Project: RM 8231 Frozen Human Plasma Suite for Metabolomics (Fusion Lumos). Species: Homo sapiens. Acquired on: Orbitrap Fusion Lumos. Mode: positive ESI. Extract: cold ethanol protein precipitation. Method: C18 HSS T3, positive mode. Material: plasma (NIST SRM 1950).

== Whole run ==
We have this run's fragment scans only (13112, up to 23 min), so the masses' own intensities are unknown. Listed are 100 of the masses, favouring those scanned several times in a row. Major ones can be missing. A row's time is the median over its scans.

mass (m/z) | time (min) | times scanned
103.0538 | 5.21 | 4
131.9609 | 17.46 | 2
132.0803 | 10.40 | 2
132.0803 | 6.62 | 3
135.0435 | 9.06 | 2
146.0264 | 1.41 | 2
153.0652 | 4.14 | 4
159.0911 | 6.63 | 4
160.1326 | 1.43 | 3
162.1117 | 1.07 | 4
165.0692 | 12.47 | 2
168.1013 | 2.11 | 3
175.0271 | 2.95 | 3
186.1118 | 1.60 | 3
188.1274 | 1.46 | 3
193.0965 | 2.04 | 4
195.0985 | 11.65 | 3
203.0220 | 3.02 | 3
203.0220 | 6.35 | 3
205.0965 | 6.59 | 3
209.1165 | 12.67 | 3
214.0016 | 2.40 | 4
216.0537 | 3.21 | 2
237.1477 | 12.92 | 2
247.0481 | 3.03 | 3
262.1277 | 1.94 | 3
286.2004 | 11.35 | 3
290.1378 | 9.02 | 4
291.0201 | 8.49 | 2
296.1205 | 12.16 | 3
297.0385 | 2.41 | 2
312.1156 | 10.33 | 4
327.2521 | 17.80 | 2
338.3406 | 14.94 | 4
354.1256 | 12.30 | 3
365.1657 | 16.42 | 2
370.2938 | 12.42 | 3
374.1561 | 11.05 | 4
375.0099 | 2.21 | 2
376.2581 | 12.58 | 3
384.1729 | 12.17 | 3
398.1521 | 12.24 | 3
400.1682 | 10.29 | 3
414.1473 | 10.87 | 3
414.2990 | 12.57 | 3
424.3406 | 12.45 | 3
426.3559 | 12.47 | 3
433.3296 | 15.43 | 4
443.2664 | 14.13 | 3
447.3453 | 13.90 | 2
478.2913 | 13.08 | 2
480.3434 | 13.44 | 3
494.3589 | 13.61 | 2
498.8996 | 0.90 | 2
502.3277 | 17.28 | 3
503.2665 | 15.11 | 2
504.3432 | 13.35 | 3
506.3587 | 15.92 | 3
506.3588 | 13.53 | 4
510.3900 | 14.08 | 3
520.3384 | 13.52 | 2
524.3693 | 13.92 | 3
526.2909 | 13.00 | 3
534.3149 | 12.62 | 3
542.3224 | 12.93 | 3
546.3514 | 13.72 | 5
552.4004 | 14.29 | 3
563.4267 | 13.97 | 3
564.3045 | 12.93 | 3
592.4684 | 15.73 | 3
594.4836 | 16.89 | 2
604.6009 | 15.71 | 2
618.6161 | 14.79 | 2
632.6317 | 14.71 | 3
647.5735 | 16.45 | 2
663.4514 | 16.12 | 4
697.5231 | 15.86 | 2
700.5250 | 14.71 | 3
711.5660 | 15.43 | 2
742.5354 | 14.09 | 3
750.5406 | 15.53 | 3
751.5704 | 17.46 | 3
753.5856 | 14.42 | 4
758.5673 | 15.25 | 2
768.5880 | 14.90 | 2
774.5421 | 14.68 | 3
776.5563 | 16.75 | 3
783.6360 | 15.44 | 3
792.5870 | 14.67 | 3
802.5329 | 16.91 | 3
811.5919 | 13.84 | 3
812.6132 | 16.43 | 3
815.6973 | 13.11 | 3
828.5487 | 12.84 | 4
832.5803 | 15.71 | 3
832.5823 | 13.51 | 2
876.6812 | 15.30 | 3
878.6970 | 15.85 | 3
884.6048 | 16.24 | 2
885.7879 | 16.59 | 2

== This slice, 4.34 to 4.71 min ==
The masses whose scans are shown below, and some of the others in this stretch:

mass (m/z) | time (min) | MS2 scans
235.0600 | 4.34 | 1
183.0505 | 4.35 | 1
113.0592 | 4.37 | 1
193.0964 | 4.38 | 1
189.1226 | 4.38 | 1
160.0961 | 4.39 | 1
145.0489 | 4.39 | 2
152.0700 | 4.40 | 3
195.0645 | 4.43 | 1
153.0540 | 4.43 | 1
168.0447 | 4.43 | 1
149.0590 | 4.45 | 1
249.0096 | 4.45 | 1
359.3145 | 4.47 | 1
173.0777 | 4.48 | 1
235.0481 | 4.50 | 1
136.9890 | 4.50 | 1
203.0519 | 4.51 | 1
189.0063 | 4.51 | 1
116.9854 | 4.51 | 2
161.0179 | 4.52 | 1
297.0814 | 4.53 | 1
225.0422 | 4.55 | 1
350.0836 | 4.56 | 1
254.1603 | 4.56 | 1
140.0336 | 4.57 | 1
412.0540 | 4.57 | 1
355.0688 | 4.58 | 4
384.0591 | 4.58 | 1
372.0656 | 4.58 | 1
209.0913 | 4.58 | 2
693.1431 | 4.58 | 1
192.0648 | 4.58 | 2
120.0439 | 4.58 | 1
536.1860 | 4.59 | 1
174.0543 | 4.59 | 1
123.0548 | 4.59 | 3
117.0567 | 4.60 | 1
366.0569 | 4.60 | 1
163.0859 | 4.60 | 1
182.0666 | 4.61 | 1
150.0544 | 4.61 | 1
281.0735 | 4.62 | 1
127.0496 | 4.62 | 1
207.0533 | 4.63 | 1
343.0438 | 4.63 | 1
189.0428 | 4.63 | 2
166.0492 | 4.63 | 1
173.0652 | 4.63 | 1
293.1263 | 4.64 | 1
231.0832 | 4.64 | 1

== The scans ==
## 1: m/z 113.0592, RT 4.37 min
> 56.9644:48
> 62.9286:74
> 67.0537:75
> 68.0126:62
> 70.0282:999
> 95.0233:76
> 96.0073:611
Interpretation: Likely formula C6H8O2 ([M+H]+, ion C6H9O2+). Some main peaks are unassigned, so the spectrum may be mixed.

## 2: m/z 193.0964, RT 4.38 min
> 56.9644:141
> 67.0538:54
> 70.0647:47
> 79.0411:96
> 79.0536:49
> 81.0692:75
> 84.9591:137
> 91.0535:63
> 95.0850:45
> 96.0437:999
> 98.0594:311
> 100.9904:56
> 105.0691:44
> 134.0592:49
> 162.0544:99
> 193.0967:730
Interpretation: [M+H]+ of C10H12N2O2, probably cotinine N-oxide, CN1C(=O)CCC1c1ccc[n+]([O-])c1.
Structure candidates for C10H12N2O2 [M+H]+, most likely first: cotinine N-oxide, CN1C(=O)CCC1c1ccc[n+]([O-])c1, p=0.73; something else, p=0.27
Peak formulas, by exact mass: 67.0538 C5H7+; 70.0647 C4H8N+ pyrrolinium (proline/pyrrolidine immonium); 79.0536 C6H7+; 81.0692 C6H9+; 91.0535 C7H7+; 95.0850 C7H11+ (loss of C3H2N2O2); 96.0437 C5H6NO+ (loss of C5H7NO); 98.0594 C5H8NO+ (loss of C5H5NO); 105.0691 C8H9+ (loss of C2H4N2O2); 134.0592 C8H8NO+ (loss of C2H5NO); 162.0544 C9H8NO2+ (loss of CH5N); 193.0967 precursor

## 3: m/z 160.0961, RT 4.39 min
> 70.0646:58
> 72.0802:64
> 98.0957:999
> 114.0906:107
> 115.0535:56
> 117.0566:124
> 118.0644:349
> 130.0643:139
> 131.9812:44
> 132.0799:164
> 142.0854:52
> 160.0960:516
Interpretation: Likely formula C7H13NO3 ([M+H]+, ion C7H14NO3+).
Peak formulas, by exact mass: 70.0646 C4H8N+ (loss of C3H6O3); 72.0802 C4H10N+ (loss of C3H4O3); 98.0957 C6H12N+ (loss of CH2O3); 114.0906 C6H12NO+ (loss of CH2O2); 142.0854 C7H12NO2+ (loss of H2O); 160.0960 precursor

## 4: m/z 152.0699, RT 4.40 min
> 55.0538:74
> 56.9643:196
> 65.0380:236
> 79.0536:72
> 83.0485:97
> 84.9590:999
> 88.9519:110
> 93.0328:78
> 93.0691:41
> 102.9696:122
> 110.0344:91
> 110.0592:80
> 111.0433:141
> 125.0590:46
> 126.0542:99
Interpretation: Ion formula probably C8H10NO2+. Some main peaks are unassigned, so the spectrum may be mixed.

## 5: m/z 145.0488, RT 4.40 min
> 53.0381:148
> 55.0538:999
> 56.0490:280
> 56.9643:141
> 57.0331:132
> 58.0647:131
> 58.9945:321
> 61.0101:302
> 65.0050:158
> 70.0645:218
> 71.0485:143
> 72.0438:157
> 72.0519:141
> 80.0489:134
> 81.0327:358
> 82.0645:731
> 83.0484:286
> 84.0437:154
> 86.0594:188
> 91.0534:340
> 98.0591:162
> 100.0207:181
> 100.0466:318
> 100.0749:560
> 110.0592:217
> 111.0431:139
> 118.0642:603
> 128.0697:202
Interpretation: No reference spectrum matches. Formula: undetermined. Neutral losses: CH2O2 + H2O to 81.0327, C2H2O3 to 71.0485. Small ions: 111.0431 C6H7O2+, 110.0592 C6H8NO+, 91.0534 C7H7+, 84.0437 C4H6NO+, 83.0484 C5H7O+, 82.0645 C5H8N+, 81.0327 C5H5O+, 80.0489 C5H6N+, 72.0438 C3H6NO+, 71.0485 C4H7O+, 57.0331 C3H5O+, 55.0538 C4H7+, 53.0381 C4H5+. Often a marker: 91.0534 (benzyl or tropylium), 84.0437 (glutamate or glutamine fragment); isomers are possible.

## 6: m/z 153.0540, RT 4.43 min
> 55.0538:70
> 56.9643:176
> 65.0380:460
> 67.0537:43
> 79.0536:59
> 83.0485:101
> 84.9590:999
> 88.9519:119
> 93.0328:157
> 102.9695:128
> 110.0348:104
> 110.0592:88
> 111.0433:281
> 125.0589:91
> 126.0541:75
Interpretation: Ion formula probably C8H9O3+.

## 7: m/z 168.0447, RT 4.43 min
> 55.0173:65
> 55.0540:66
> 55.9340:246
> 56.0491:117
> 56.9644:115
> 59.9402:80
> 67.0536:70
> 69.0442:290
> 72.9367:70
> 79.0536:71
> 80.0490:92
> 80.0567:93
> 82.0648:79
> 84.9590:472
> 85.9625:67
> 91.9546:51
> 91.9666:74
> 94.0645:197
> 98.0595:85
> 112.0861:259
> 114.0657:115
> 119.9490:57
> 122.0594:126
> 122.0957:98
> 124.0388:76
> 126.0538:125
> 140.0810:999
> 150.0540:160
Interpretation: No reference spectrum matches. Formula: undetermined. Small ions: 94.0645 C6H8N+.

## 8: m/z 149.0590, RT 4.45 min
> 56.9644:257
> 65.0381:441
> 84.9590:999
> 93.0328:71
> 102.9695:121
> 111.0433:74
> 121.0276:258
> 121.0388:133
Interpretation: Ion formula probably C9H9O2+. Some main peaks are unassigned, so the spectrum may be mixed.

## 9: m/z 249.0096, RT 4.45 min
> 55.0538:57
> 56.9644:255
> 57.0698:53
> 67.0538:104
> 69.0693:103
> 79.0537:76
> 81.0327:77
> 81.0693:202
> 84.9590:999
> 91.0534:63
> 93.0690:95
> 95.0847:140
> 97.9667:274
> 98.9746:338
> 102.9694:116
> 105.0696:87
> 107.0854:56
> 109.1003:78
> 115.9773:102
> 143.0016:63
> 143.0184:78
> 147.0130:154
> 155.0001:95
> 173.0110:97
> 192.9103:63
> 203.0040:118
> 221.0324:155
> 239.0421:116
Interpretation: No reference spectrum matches. Formula: undetermined. Neutral losses: CH2O2 to 203.0040.

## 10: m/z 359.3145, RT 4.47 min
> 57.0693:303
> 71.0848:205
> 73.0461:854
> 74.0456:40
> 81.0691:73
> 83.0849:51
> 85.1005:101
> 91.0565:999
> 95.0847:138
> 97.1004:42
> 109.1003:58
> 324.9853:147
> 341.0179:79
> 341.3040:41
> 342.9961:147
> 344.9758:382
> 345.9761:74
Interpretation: Composition C21H43O4+; not identified further. Some main peaks are unassigned, so the spectrum may be mixed.

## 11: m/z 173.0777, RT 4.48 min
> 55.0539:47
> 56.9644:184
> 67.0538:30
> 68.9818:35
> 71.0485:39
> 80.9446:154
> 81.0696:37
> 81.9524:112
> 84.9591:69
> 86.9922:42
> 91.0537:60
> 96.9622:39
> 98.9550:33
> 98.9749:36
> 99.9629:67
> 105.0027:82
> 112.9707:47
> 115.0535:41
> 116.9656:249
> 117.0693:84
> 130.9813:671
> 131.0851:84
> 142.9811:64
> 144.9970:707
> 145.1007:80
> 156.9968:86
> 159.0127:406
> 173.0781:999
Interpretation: Ion formula probably C6H14NaO4+. Another ion of the same compound would help confirm this. Some main peaks are unassigned, so the spectrum may be mixed.

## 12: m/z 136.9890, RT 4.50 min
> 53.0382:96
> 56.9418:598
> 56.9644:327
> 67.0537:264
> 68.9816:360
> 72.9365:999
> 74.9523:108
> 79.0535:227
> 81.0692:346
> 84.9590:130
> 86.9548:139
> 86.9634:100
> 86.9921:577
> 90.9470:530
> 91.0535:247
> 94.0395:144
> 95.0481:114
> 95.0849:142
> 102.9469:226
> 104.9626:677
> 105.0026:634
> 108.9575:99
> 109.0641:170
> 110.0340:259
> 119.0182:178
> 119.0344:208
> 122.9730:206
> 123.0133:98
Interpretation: Reads as iron adduct ion (FeC2H9O3+).

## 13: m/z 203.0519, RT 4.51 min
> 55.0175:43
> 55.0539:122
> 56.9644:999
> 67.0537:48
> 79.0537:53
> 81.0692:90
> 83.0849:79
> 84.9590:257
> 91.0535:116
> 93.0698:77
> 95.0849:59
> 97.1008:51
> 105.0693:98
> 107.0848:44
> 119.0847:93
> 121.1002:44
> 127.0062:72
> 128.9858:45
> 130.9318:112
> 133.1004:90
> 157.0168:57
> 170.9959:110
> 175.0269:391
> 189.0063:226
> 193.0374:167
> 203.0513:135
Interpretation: Ion formula probably C6H12NaO6+. This spectrum alone may not be enough to confirm it. Some main peaks are unassigned, so the spectrum may be mixed.

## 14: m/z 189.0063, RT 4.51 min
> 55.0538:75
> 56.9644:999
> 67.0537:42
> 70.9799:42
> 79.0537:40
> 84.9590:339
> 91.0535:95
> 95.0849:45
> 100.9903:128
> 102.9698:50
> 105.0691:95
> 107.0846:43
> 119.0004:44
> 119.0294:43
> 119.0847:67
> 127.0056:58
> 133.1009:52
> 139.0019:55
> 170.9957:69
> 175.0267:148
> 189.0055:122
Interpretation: Reads as calcium adduct ion (CaC5H9O5+). This scan alone may not settle the call.

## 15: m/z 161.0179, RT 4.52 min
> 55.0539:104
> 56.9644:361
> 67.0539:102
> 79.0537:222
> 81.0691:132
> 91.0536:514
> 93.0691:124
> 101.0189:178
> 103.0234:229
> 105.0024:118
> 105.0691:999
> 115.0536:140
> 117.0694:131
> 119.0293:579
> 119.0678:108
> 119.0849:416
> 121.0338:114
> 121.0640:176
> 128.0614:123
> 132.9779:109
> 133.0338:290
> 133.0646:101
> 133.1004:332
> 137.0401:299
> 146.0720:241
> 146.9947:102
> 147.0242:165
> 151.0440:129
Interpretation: Likely inorganic or metal-containing ion. This scan alone may not settle the call.

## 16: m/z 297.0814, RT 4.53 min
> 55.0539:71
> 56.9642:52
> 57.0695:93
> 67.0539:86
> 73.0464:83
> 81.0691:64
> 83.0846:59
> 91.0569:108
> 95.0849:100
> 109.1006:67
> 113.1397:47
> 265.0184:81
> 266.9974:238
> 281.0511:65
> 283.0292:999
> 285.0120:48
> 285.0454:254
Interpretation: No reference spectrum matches. Formula: undetermined. Small ions: 95.0849 C7H11+, 83.0846 C6H11+, 81.0691 C6H9+, 67.0539 C5H7+, 57.0695 C4H9+, 55.0539 C4H7+.

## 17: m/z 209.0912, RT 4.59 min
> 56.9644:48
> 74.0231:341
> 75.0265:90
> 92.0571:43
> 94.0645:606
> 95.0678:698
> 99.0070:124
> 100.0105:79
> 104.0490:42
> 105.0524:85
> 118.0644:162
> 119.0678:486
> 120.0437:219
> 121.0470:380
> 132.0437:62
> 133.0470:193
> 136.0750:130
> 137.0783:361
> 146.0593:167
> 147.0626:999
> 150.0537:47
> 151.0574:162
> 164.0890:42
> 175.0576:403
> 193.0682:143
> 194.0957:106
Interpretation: Composition C10H13N2O3+; not identified further. Some main peaks are unassigned, so the spectrum may be mixed.

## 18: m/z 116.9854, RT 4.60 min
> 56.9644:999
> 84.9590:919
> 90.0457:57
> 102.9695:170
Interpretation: Likely inorganic or metal-containing ion.

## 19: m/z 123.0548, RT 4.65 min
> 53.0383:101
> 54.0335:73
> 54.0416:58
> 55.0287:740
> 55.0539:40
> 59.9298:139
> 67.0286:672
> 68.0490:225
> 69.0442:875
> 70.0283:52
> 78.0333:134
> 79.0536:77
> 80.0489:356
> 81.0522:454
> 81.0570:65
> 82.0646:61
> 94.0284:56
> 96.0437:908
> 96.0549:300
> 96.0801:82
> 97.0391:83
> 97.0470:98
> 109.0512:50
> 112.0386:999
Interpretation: Composition C6H7N2O+; not identified further.
Peak formulas, by exact mass: 53.0383 C4H5+ (loss of C2H2N2O); 54.0335 C3H4N+ (loss of C3H3NO); 55.0287 C2H3N2+ (loss of C4H4O); 55.0539 C4H7+ (loss of C2N2O); 67.0286 C3H3N2+ (loss of C3H4O); 68.0490 C4H6N+ (loss of C2HNO); 69.0442 C3H5N2+ (loss of C3H2O); 70.0283 C3H4NO+ (loss of C3H3N); 78.0333 C5H4N+ (loss of CH3NO); 80.0489 C5H6N+ (loss of HNCO); 94.0284 C5H4NO+ (loss of CH3N); 96.0437 C5H6NO+ (loss of HCN); 97.0391 C4H5N2O+ (loss of C2H2)

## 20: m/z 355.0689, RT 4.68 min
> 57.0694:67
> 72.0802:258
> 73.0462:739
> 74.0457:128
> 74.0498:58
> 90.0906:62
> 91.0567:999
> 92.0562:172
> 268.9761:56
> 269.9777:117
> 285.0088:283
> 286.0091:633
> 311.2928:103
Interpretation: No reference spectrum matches. Formula: undetermined. Small ions: 90.0906 C4H12NO+, 72.0802 C4H10N+, 57.0694 C4H9+.

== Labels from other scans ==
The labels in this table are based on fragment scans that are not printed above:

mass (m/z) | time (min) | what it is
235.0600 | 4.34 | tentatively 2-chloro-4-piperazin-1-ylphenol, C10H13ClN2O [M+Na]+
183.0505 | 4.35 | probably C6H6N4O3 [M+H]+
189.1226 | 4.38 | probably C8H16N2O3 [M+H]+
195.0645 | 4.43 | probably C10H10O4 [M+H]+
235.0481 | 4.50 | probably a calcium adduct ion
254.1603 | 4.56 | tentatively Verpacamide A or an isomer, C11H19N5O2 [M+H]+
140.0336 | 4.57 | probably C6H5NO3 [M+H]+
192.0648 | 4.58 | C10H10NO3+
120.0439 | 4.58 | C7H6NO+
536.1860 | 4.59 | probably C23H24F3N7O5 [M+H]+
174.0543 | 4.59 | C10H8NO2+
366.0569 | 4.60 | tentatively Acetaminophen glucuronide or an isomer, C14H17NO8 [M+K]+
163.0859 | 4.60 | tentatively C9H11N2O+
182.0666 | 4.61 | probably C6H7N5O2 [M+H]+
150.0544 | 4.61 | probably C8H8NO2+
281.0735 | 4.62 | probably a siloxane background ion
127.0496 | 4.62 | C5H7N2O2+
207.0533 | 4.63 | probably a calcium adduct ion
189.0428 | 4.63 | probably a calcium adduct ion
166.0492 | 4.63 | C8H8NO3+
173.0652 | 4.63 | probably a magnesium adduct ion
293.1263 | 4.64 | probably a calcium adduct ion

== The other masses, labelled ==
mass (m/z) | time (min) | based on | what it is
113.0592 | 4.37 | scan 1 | probably C6H8O2 [M+H]+ (the spectrum may be mixed)
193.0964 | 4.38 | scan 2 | likely cotinine N-oxide, C10H12N2O2 [M+H]+
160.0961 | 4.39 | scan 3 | probably C7H13NO3 [M+H]+
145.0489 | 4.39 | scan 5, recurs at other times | unlabelled (perhaps background, or a peak's tail)
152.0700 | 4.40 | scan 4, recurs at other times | tentatively C8H10NO2+ (the spectrum may be mixed) (perhaps background, or a peak's tail)
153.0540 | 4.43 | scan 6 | tentatively C8H9O3+
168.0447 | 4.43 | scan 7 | unlabelled
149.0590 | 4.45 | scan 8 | tentatively C9H9O2+ (the spectrum may be mixed)
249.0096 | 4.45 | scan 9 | unlabelled
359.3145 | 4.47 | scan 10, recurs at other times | probably C21H43O4+ (the spectrum may be mixed) (perhaps background, or a peak's tail)
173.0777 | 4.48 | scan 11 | tentatively C6H14NaO4+ (the spectrum may be mixed)
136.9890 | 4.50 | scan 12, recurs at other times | probably an iron adduct ion (perhaps background, or a peak's tail)
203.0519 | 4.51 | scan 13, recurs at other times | tentatively C6H12NaO6+ (the spectrum may be mixed) (perhaps background, or a peak's tail)
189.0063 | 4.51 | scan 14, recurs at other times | probably a calcium adduct ion (perhaps background, or a peak's tail)
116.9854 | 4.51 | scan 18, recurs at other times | probably an inorganic or metal-containing ion (perhaps background, or a peak's tail)
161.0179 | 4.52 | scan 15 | probably an inorganic or metal-containing ion
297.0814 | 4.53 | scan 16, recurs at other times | unlabelled (perhaps background, or a peak's tail)
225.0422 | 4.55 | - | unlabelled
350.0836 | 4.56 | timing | probably [M+Na]+ of the molecule that gives 366.0569 (tentatively Acetaminophen glucuronide or an isomer)
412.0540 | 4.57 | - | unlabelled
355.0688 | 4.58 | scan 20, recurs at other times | unlabelled (perhaps background, or a peak's tail)
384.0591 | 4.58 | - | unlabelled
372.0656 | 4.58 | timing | probably [M+2Na-H]+ of the molecule that gives 366.0569 (tentatively Acetaminophen glucuronide or an isomer)
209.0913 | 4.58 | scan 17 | probably C10H13N2O3+ (the spectrum may be mixed)
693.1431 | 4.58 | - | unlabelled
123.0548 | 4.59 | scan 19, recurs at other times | C6H7N2O+ (perhaps background, or a peak's tail)
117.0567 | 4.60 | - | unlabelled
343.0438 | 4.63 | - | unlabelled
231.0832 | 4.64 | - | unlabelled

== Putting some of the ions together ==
- At 4.60 min, 3 masses probably come from one molecule, tentatively Acetaminophen glucuronide or an isomer (C14H17NO8): 366.0569 [M+K]+, 350.0836 [M+Na]+ and 372.0656 [M+2Na-H]+.